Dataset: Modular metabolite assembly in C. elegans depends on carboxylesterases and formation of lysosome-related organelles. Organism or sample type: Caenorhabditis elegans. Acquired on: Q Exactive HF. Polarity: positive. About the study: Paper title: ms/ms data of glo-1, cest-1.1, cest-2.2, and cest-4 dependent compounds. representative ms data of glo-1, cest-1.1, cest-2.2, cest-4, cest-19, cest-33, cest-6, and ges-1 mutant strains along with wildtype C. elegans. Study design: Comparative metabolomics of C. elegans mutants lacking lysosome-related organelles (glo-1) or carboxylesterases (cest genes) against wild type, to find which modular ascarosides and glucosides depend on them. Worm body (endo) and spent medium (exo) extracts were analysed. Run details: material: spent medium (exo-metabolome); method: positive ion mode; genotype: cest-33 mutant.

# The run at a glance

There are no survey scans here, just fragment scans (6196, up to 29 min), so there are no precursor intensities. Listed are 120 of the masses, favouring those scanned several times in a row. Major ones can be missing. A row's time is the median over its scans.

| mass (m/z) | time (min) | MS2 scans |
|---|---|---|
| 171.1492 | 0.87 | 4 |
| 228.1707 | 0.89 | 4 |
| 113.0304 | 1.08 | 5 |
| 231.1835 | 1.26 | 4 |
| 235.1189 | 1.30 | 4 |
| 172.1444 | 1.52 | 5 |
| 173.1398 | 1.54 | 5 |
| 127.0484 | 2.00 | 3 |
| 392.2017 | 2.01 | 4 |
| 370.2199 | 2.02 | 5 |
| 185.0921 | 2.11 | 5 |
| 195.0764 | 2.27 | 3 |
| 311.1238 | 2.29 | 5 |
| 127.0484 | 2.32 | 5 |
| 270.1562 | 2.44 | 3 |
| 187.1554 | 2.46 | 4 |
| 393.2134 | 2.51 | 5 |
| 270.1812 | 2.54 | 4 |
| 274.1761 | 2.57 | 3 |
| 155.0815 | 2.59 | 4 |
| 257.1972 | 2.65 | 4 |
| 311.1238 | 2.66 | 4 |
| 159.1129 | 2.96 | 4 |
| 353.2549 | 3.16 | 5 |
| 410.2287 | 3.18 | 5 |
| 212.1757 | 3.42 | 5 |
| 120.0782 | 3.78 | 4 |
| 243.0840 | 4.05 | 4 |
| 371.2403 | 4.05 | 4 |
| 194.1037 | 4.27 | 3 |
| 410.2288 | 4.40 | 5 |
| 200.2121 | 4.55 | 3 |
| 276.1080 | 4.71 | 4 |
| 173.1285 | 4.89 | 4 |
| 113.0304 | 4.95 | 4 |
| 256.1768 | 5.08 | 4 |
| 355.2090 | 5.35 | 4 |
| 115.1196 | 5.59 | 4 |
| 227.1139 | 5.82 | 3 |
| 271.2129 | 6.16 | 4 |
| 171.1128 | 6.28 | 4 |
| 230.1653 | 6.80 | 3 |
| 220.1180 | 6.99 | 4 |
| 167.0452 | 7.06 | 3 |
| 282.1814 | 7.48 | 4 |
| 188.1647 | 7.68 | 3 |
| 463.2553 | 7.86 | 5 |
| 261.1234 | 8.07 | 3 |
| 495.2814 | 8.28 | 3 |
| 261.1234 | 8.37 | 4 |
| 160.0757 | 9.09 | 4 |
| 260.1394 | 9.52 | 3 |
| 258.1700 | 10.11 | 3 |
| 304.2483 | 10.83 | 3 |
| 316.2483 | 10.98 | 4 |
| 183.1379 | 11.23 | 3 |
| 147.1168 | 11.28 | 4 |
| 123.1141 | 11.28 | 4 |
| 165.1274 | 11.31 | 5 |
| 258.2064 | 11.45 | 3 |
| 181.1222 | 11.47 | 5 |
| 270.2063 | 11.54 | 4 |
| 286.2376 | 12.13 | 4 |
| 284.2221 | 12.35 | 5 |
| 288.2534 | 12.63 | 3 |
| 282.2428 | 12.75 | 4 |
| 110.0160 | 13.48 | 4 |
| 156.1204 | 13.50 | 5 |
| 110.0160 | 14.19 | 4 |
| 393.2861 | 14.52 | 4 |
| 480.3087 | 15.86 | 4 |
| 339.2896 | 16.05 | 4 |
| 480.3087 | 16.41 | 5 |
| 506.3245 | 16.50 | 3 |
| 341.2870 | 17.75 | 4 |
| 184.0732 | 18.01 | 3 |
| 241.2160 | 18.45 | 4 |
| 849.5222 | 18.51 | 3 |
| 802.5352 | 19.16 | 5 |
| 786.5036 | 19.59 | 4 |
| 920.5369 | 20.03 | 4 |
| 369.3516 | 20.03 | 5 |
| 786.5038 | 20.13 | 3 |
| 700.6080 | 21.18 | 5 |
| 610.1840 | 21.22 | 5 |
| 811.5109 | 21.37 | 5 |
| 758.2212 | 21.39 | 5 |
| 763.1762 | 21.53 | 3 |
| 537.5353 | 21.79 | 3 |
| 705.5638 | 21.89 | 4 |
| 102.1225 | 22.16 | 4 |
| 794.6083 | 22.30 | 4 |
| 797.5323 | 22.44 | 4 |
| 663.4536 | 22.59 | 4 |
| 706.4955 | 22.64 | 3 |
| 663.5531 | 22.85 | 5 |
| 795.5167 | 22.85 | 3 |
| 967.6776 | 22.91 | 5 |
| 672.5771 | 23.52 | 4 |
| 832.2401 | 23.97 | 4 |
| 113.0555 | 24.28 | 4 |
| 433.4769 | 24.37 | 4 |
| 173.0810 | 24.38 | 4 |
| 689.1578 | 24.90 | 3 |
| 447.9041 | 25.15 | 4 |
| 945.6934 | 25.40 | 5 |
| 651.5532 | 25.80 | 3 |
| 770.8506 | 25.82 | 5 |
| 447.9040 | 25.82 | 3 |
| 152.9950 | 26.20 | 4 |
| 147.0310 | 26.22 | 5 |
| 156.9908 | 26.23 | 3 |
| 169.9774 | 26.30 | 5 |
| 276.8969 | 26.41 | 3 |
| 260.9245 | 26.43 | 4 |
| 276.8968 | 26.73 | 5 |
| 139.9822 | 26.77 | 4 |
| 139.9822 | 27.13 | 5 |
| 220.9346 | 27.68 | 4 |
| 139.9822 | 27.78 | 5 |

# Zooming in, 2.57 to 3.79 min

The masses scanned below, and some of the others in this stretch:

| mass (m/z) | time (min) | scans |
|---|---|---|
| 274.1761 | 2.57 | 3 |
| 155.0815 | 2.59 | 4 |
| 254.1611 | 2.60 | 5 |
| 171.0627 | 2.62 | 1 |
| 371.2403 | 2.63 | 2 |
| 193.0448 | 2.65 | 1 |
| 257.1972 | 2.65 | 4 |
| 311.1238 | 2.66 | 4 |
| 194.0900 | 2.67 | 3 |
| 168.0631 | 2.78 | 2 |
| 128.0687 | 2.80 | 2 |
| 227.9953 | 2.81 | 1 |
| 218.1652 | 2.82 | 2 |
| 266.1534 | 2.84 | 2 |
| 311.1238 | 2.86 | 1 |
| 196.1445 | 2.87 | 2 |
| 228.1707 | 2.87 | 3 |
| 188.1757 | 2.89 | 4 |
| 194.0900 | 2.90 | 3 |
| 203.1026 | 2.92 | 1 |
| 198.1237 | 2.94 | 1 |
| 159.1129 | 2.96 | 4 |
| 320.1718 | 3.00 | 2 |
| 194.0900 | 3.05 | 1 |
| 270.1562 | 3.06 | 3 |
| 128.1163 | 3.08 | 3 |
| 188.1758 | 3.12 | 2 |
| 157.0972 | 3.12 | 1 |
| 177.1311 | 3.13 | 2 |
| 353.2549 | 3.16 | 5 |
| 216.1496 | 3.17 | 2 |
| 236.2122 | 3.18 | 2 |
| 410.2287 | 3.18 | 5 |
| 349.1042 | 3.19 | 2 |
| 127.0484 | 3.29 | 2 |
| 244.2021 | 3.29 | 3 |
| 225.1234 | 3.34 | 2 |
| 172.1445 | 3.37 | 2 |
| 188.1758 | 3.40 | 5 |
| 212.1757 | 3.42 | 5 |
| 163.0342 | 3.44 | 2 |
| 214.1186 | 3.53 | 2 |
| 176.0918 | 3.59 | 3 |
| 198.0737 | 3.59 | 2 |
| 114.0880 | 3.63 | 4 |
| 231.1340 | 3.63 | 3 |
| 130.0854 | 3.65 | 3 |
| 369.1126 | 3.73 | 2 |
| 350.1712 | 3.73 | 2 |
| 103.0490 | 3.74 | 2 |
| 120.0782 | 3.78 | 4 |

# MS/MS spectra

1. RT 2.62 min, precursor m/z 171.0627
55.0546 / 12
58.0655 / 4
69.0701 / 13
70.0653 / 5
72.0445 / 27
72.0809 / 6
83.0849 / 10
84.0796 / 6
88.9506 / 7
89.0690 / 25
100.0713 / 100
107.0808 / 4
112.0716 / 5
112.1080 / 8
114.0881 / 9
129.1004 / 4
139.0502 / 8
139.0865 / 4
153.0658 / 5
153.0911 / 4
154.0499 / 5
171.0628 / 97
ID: Tentative composition C6H12NaO4+. The call may need more than this one scan.

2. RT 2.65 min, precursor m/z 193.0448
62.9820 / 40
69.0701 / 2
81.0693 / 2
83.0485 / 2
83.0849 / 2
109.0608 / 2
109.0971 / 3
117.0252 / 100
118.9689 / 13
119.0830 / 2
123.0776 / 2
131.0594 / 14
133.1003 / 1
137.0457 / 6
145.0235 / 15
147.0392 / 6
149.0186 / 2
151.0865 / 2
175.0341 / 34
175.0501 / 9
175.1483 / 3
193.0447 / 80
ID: Losses from the precursor: H2O to 175.0341. Formula: undetermined. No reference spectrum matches.

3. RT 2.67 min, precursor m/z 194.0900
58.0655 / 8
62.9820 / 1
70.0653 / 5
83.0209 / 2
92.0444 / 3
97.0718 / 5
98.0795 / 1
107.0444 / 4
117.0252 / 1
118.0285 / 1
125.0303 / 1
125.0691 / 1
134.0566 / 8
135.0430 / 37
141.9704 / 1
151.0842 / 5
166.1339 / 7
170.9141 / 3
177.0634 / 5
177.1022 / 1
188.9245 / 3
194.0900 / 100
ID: Likely formula C7H13N3O2 ([M+Na]+, ion C7H13N3NaO2+).

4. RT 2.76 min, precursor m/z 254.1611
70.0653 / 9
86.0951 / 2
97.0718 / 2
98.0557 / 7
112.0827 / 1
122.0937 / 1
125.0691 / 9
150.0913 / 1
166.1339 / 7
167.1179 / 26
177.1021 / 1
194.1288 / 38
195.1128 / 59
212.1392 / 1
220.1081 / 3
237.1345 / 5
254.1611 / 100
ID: Likely formula C11H19N5O2 ([M+H]+, ion C11H20N5O2+). Likely class: Carboxylic acids and derivatives.
Ranked candidates for C11H19N5O2 [M+H]+:
  Verpacamide A, NC(N)=NCCCC1NC(=O)C2CCCN2C1=O: 36%
  other: 64%
Fragment ions:
  254.1611: C11H20N5O2+ precursor
  237.1345: C11H17N4O2+ loss of NH3
  195.1128: C10H15N2O2+ loss of CH5N3
  194.1288: C10H16N3O+ loss of CH4N2O
  167.1179: C9H15N2O+ loss of C2H5N3O
  166.1339: C9H16N3+ loss of C2H4N2O2
  86.0951: C5H12N+
  70.0653: C4H8N+

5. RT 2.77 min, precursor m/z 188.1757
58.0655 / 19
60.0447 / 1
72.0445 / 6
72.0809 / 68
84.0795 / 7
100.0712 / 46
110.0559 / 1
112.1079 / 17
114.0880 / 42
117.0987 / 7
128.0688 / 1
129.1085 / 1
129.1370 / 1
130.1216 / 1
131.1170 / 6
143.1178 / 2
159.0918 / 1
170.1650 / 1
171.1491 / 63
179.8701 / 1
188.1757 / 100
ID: C9H21N3O, seen as [M+H]+; assigned to N8-Acetylspermidine, CC(=O)NCCCCNCCCN. Likely class: Carboximidic acids and derivatives.
Ranked candidates for C9H21N3O [M+H]+:
  N8-Acetylspermidine, CC(=O)NCCCCNCCCN: 96%
  other: 4%
Fragment ions:
  188.1757: C9H22N3O+ precursor
  171.1491: C9H19N2O+ loss of NH3
  131.1170: C6H15N2O+ from *NCCCCNC(C)=O
  84.0795: C5H10N+
  72.0809: C4H10N+
  72.0445: C3H6NO+
  58.0655: C3H8N+

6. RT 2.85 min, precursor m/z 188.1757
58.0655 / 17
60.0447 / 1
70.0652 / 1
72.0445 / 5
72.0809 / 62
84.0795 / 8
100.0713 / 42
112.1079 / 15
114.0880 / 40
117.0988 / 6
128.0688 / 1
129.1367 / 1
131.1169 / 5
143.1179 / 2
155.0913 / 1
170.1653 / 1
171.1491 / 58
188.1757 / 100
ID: C9H21N3O, seen as [M+H]+; assigned to N8-Acetylspermidine, CC(=O)NCCCCNCCCN. Likely class: Carboximidic acids and derivatives.
Ranked candidates for C9H21N3O [M+H]+:
  N8-Acetylspermidine, CC(=O)NCCCCNCCCN: 96%
  other: 4%
Fragment ions:
  188.1757: C9H22N3O+ precursor
  171.1491: C9H19N2O+ loss of NH3
  131.1169: C6H15N2O+ from *NCCCCNC(C)=O
  84.0795: C5H10N+
  72.0809: C4H10N+
  72.0445: C3H6NO+
  58.0655: C3H8N+

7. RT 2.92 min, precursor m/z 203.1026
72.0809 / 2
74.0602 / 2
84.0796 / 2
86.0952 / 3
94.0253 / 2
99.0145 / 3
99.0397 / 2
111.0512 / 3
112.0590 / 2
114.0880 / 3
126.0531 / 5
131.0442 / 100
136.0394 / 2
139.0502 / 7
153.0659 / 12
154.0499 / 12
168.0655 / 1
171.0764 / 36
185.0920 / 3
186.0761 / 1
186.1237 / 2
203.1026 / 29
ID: Likely formula C8H14N2O4 ([M+H]+, ion C8H15N2O4+).
Fragment ions:
  203.1026: C8H15N2O4+ precursor
  171.0764: C7H11N2O3+ loss of CH4O
  154.0499: C7H8NO3+
  153.0659: C7H9N2O2+
  139.0502: C6H7N2O2+
  131.0442: C4H7N2O3+ loss of C4H8O

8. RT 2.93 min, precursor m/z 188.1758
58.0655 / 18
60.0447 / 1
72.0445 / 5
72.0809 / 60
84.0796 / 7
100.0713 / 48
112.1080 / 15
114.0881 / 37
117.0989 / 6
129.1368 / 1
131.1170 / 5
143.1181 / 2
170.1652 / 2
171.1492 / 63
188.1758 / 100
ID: C9H21N3O, seen as [M+H]+; assigned to N8-Acetylspermidine, CC(=O)NCCCCNCCCN. Likely class: Carboximidic acids and derivatives.
Ranked candidates for C9H21N3O [M+H]+:
  N8-Acetylspermidine, CC(=O)NCCCCNCCCN: 96%
  other: 4%
Fragment ions:
  188.1758: C9H22N3O+ precursor
  171.1492: C9H19N2O+ loss of NH3
  131.1170: C6H15N2O+ from *NCCCCNC(C)=O
  84.0796: C5H10N+
  72.0809: C4H10N+
  72.0445: C3H6NO+
  58.0655: C3H8N+

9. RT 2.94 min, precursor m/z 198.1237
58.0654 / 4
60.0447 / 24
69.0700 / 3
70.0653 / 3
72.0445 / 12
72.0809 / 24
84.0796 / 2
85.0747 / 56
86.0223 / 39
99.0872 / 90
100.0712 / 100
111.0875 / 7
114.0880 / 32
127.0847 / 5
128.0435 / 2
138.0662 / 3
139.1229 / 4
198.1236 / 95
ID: Low-mass fragments fit 72.0809 C4H10N+, 72.0445 C3H6NO+. Formula: undetermined. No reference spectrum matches.

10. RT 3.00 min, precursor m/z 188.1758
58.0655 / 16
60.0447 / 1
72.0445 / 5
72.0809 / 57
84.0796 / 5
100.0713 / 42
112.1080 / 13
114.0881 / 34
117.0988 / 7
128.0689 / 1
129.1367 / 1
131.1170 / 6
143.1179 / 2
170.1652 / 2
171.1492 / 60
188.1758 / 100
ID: C9H21N3O, seen as [M+H]+; assigned to N8-Acetylspermidine, CC(=O)NCCCCNCCCN. Likely class: Carboximidic acids and derivatives.
Ranked candidates for C9H21N3O [M+H]+:
  N8-Acetylspermidine, CC(=O)NCCCCNCCCN: 96%
  other: 4%
Fragment ions:
  188.1758: C9H22N3O+ precursor
  171.1492: C9H19N2O+ loss of NH3
  131.1170: C6H15N2O+ from *NCCCCNC(C)=O
  84.0796: C5H10N+
  72.0809: C4H10N+
  72.0445: C3H6NO+
  58.0655: C3H8N+

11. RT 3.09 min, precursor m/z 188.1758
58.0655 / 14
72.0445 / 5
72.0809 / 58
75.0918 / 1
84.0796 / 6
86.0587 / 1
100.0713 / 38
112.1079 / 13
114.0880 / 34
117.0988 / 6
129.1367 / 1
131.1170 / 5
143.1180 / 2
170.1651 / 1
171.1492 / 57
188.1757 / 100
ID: C9H21N3O, seen as [M+H]+; assigned to N8-Acetylspermidine, CC(=O)NCCCCNCCCN. Likely class: Carboximidic acids and derivatives.
Ranked candidates for C9H21N3O [M+H]+:
  N8-Acetylspermidine, CC(=O)NCCCCNCCCN: 96%
  other: 4%
Fragment ions:
  188.1757: C9H22N3O+ precursor
  171.1492: C9H19N2O+ loss of NH3
  131.1170: C6H15N2O+ from *NCCCCNC(C)=O
  84.0796: C5H10N+
  72.0809: C4H10N+
  72.0445: C3H6NO+
  58.0655: C3H8N+

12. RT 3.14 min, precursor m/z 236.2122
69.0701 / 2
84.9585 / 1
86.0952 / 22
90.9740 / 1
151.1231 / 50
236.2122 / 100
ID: The ion is C14H26N3+.
Fragment ions:
  236.2122: C14H26N3+ precursor
  151.1231: C9H15N2+ loss of C5H11N
  86.0952: C5H12N+
  69.0701: C5H9+

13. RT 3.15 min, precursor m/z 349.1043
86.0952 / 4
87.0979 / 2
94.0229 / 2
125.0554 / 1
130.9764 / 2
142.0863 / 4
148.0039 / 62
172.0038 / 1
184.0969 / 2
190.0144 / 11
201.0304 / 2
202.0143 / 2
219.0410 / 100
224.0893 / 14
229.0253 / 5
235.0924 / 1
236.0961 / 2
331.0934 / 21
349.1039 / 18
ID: [M+Na]+ of C11H22N2O7S; best candidate, uncertain: CC(C)(CO)C(O)C(=O)NCCC(=O)NCCS(=O)(=O)O. Likely class: Carboxylic acids and derivatives.
Ranked candidates for C11H22N2O7S [M+Na]+:
  CC(C)(CO)C(O)C(=O)NCCC(=O)NCCS(=O)(=O)O: 67%
  other: 33%
Fragment ions:
  349.1039: C11H22N2NaO7S+ precursor
  229.0253: C6H10N2NaO4S+
  224.0893: C9H15NNaO4+
  219.0410: C5H12N2NaO4S+
  190.0144: C4H9NNaO4S+
  148.0039: C2H7NNaO3S+
  86.0952: C5H12N+

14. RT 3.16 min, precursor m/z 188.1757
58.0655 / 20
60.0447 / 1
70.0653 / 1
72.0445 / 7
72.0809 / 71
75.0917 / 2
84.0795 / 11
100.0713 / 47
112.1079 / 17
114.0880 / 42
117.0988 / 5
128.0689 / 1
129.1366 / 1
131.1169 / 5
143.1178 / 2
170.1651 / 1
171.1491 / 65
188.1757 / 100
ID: C9H21N3O, seen as [M+H]+; assigned to N8-Acetylspermidine, CC(=O)NCCCCNCCCN. Likely class: Carboximidic acids and derivatives.
Ranked candidates for C9H21N3O [M+H]+:
  N8-Acetylspermidine, CC(=O)NCCCCNCCCN: 96%
  other: 4%
Fragment ions:
  188.1757: C9H22N3O+ precursor
  171.1491: C9H19N2O+ loss of NH3
  131.1169: C6H15N2O+ from *NCCCCNC(C)=O
  84.0795: C5H10N+
  72.0809: C4H10N+
  72.0445: C3H6NO+
  58.0655: C3H8N+

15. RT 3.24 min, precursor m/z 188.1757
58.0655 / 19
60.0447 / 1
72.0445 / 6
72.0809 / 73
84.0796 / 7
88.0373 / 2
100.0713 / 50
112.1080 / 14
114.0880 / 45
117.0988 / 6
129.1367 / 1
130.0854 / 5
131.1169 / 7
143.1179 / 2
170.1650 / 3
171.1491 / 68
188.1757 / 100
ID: C9H21N3O, seen as [M+H]+; assigned to N8-Acetylspermidine, CC(=O)NCCCCNCCCN. Likely class: Carboximidic acids and derivatives.
Ranked candidates for C9H21N3O [M+H]+:
  N8-Acetylspermidine, CC(=O)NCCCCNCCCN: 96%
  other: 4%
Fragment ions:
  188.1757: C9H22N3O+ precursor
  171.1491: C9H19N2O+ loss of NH3
  131.1169: C6H15N2O+ from *NCCCCNC(C)=O
  84.0796: C5H10N+
  72.0809: C4H10N+
  72.0445: C3H6NO+
  58.0655: C3H8N+

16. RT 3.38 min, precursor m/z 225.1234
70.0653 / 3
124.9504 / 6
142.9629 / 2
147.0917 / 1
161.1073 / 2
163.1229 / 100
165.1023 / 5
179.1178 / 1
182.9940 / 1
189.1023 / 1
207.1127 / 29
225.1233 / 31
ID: Likely formula C11H16N2O3 ([M+H]+, ion C11H17N2O3+).
Fragment ions:
  225.1233: C11H17N2O3+ precursor
  207.1127: C11H15N2O2+ loss of H2O
  165.1023: C9H13N2O+ loss of C2H4O2
  163.1229: C10H15N2+ loss of CH2O3

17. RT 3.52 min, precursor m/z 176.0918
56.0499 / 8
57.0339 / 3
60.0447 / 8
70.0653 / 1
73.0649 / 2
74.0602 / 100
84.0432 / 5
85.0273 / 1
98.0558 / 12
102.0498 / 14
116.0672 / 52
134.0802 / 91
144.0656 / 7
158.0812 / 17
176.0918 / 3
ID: Likely formula C7H13NO4 ([M+H]+, ion C7H14NO4+). Likely class: Carboxylic acids and derivatives.
Fragment ions:
  176.0918: C7H14NO4+ precursor
  158.0812: C7H12NO3+ loss of H2O
  144.0656: C6H10NO3+ loss of CH4O
  134.0802: C5H12NO3+ loss of C2H2O
  84.0432: C4H6NO+ loss of C3H8O3
  74.0602: C3H8NO+
  60.0447: C2H6NO+
  56.0499: C3H6N+

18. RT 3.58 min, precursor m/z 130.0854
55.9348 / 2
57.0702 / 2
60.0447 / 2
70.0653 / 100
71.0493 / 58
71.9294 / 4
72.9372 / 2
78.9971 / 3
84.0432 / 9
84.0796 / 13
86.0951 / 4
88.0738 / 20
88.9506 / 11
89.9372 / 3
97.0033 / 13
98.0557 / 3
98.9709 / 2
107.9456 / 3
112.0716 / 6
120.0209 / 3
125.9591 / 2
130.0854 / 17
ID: Losses from the precursor: C2H2O to 88.0738, CH2O2 to 84.0796. Low-mass fragments fit 71.0493 C4H7O+, 70.0653 C4H8N+. Formula: undetermined. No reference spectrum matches.

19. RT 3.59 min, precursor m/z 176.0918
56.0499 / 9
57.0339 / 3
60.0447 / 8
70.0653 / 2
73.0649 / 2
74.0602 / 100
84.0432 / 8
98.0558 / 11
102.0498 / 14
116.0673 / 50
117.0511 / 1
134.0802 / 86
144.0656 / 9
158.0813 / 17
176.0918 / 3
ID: Likely formula C7H13NO4 ([M+H]+, ion C7H14NO4+). Likely class: Carboxylic acids and derivatives.
Fragment ions:
  176.0918: C7H14NO4+ precursor
  158.0813: C7H12NO3+ loss of H2O
  144.0656: C6H10NO3+ loss of CH4O
  134.0802: C5H12NO3+ loss of C2H2O
  84.0432: C4H6NO+ loss of C3H8O3
  74.0602: C3H8NO+
  60.0447: C2H6NO+
  56.0499: C3H6N+

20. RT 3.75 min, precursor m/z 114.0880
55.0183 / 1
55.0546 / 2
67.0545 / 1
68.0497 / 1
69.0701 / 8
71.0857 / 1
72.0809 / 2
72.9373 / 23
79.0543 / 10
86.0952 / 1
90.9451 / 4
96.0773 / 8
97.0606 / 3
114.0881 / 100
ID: Losses from the precursor: NH3 to 97.0606, H2O to 96.0773. Formula: undetermined. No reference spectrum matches.

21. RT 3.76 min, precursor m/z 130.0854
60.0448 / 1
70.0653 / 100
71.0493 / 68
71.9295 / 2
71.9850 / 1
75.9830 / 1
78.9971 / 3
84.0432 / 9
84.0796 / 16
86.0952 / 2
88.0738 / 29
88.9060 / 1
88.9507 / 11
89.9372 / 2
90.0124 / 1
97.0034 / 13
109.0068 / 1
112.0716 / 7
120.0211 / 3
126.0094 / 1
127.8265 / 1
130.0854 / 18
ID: The ion is C6H12NO2+.
Ranked candidates for C6H11NO2 [M+H]+:
  4-Acetamidobutanal, CC(=O)NCCCC=O: 10%
  1-(2-hydroxypyrrolidin-1-yl)ethanone, CC(=O)N1CCCC1O: 6%
  (2,4-dimethyl-5H-1,3-oxazol-4-yl)methanol, CC1=NC(C)(CO)CO1: 5%
  other: 79%
Fragment ions:
  130.0854: C6H12NO2+ precursor
  84.0796: C5H10N+ loss of CH2O2
  84.0432: C4H6NO+ loss of C2H6O
  71.0493: C4H7O+ loss of C2H5NO
  70.0653: C4H8N+ loss of C2H4O2

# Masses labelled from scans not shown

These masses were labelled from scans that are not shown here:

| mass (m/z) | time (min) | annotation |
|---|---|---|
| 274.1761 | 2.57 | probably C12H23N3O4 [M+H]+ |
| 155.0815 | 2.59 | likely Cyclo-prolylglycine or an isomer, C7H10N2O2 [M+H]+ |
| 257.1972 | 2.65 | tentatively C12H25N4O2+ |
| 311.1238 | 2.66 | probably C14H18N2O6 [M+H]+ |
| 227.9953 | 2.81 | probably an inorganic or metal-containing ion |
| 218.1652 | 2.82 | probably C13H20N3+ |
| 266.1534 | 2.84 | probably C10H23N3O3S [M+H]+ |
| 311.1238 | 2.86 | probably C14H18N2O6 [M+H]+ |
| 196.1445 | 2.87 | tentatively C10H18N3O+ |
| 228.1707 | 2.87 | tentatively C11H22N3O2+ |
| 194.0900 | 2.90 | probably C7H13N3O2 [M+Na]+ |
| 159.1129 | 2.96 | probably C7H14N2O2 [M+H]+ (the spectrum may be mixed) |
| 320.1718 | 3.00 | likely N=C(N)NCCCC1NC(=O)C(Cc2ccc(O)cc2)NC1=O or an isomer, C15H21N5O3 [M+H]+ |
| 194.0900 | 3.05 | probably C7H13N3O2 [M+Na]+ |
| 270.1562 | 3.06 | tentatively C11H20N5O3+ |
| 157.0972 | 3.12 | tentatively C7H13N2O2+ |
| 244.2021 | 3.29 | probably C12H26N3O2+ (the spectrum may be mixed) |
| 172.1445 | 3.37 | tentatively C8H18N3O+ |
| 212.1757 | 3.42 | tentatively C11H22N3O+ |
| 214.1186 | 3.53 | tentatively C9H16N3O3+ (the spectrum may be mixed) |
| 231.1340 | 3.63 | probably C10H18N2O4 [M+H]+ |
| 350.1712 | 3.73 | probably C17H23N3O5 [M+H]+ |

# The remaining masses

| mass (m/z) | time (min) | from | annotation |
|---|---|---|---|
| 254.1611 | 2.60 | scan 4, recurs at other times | probably C11H19N5O2 [M+H]+ (perhaps background, or a peak's tail) |
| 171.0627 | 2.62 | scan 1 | tentatively C6H12NaO4+ |
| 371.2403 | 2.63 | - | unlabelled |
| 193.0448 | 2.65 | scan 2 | unlabelled |
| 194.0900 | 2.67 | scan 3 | probably C7H13N3O2 [M+Na]+ |
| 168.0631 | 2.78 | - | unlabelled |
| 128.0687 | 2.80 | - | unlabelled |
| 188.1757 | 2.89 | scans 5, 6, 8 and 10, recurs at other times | N8-Acetylspermidine, C9H21N3O [M+H]+ (perhaps background, or a peak's tail) |
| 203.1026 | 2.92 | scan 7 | probably C8H14N2O4 [M+H]+ |
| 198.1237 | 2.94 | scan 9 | unlabelled |
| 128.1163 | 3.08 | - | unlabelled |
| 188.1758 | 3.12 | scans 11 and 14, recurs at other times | N8-Acetylspermidine, C9H21N3O [M+H]+ (perhaps background, or a peak's tail) |
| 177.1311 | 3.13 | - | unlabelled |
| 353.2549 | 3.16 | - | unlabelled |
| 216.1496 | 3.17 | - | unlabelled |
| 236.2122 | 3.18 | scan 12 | C14H26N3+ |
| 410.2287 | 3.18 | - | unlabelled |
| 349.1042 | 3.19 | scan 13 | tentatively CC(C)(CO)C(O)C(=O)NCCC(=O)NCCS(=O)(=O)O, C11H22N2O7S [M+Na]+ |
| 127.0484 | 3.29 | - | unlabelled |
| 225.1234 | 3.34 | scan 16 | probably C11H16N2O3 [M+H]+ |
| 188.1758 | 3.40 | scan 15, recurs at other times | N8-Acetylspermidine, C9H21N3O [M+H]+ (perhaps background, or a peak's tail) |
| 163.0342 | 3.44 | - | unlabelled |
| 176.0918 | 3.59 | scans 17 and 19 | probably C7H13NO4 [M+H]+ |
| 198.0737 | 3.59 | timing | probably [M+Na]+ of the molecule that gives 176.0918 (C7H13NO4) |
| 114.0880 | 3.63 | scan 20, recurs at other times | unlabelled (perhaps background, or a peak's tail) |
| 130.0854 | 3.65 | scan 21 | C6H12NO2+ |
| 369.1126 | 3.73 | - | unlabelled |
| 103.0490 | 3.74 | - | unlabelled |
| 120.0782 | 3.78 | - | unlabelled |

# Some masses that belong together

- At 3.59 min, 2 masses probably come from one molecule, C7H13NO4: 176.0918 [M+H]+ and 198.0737 [M+Na]+.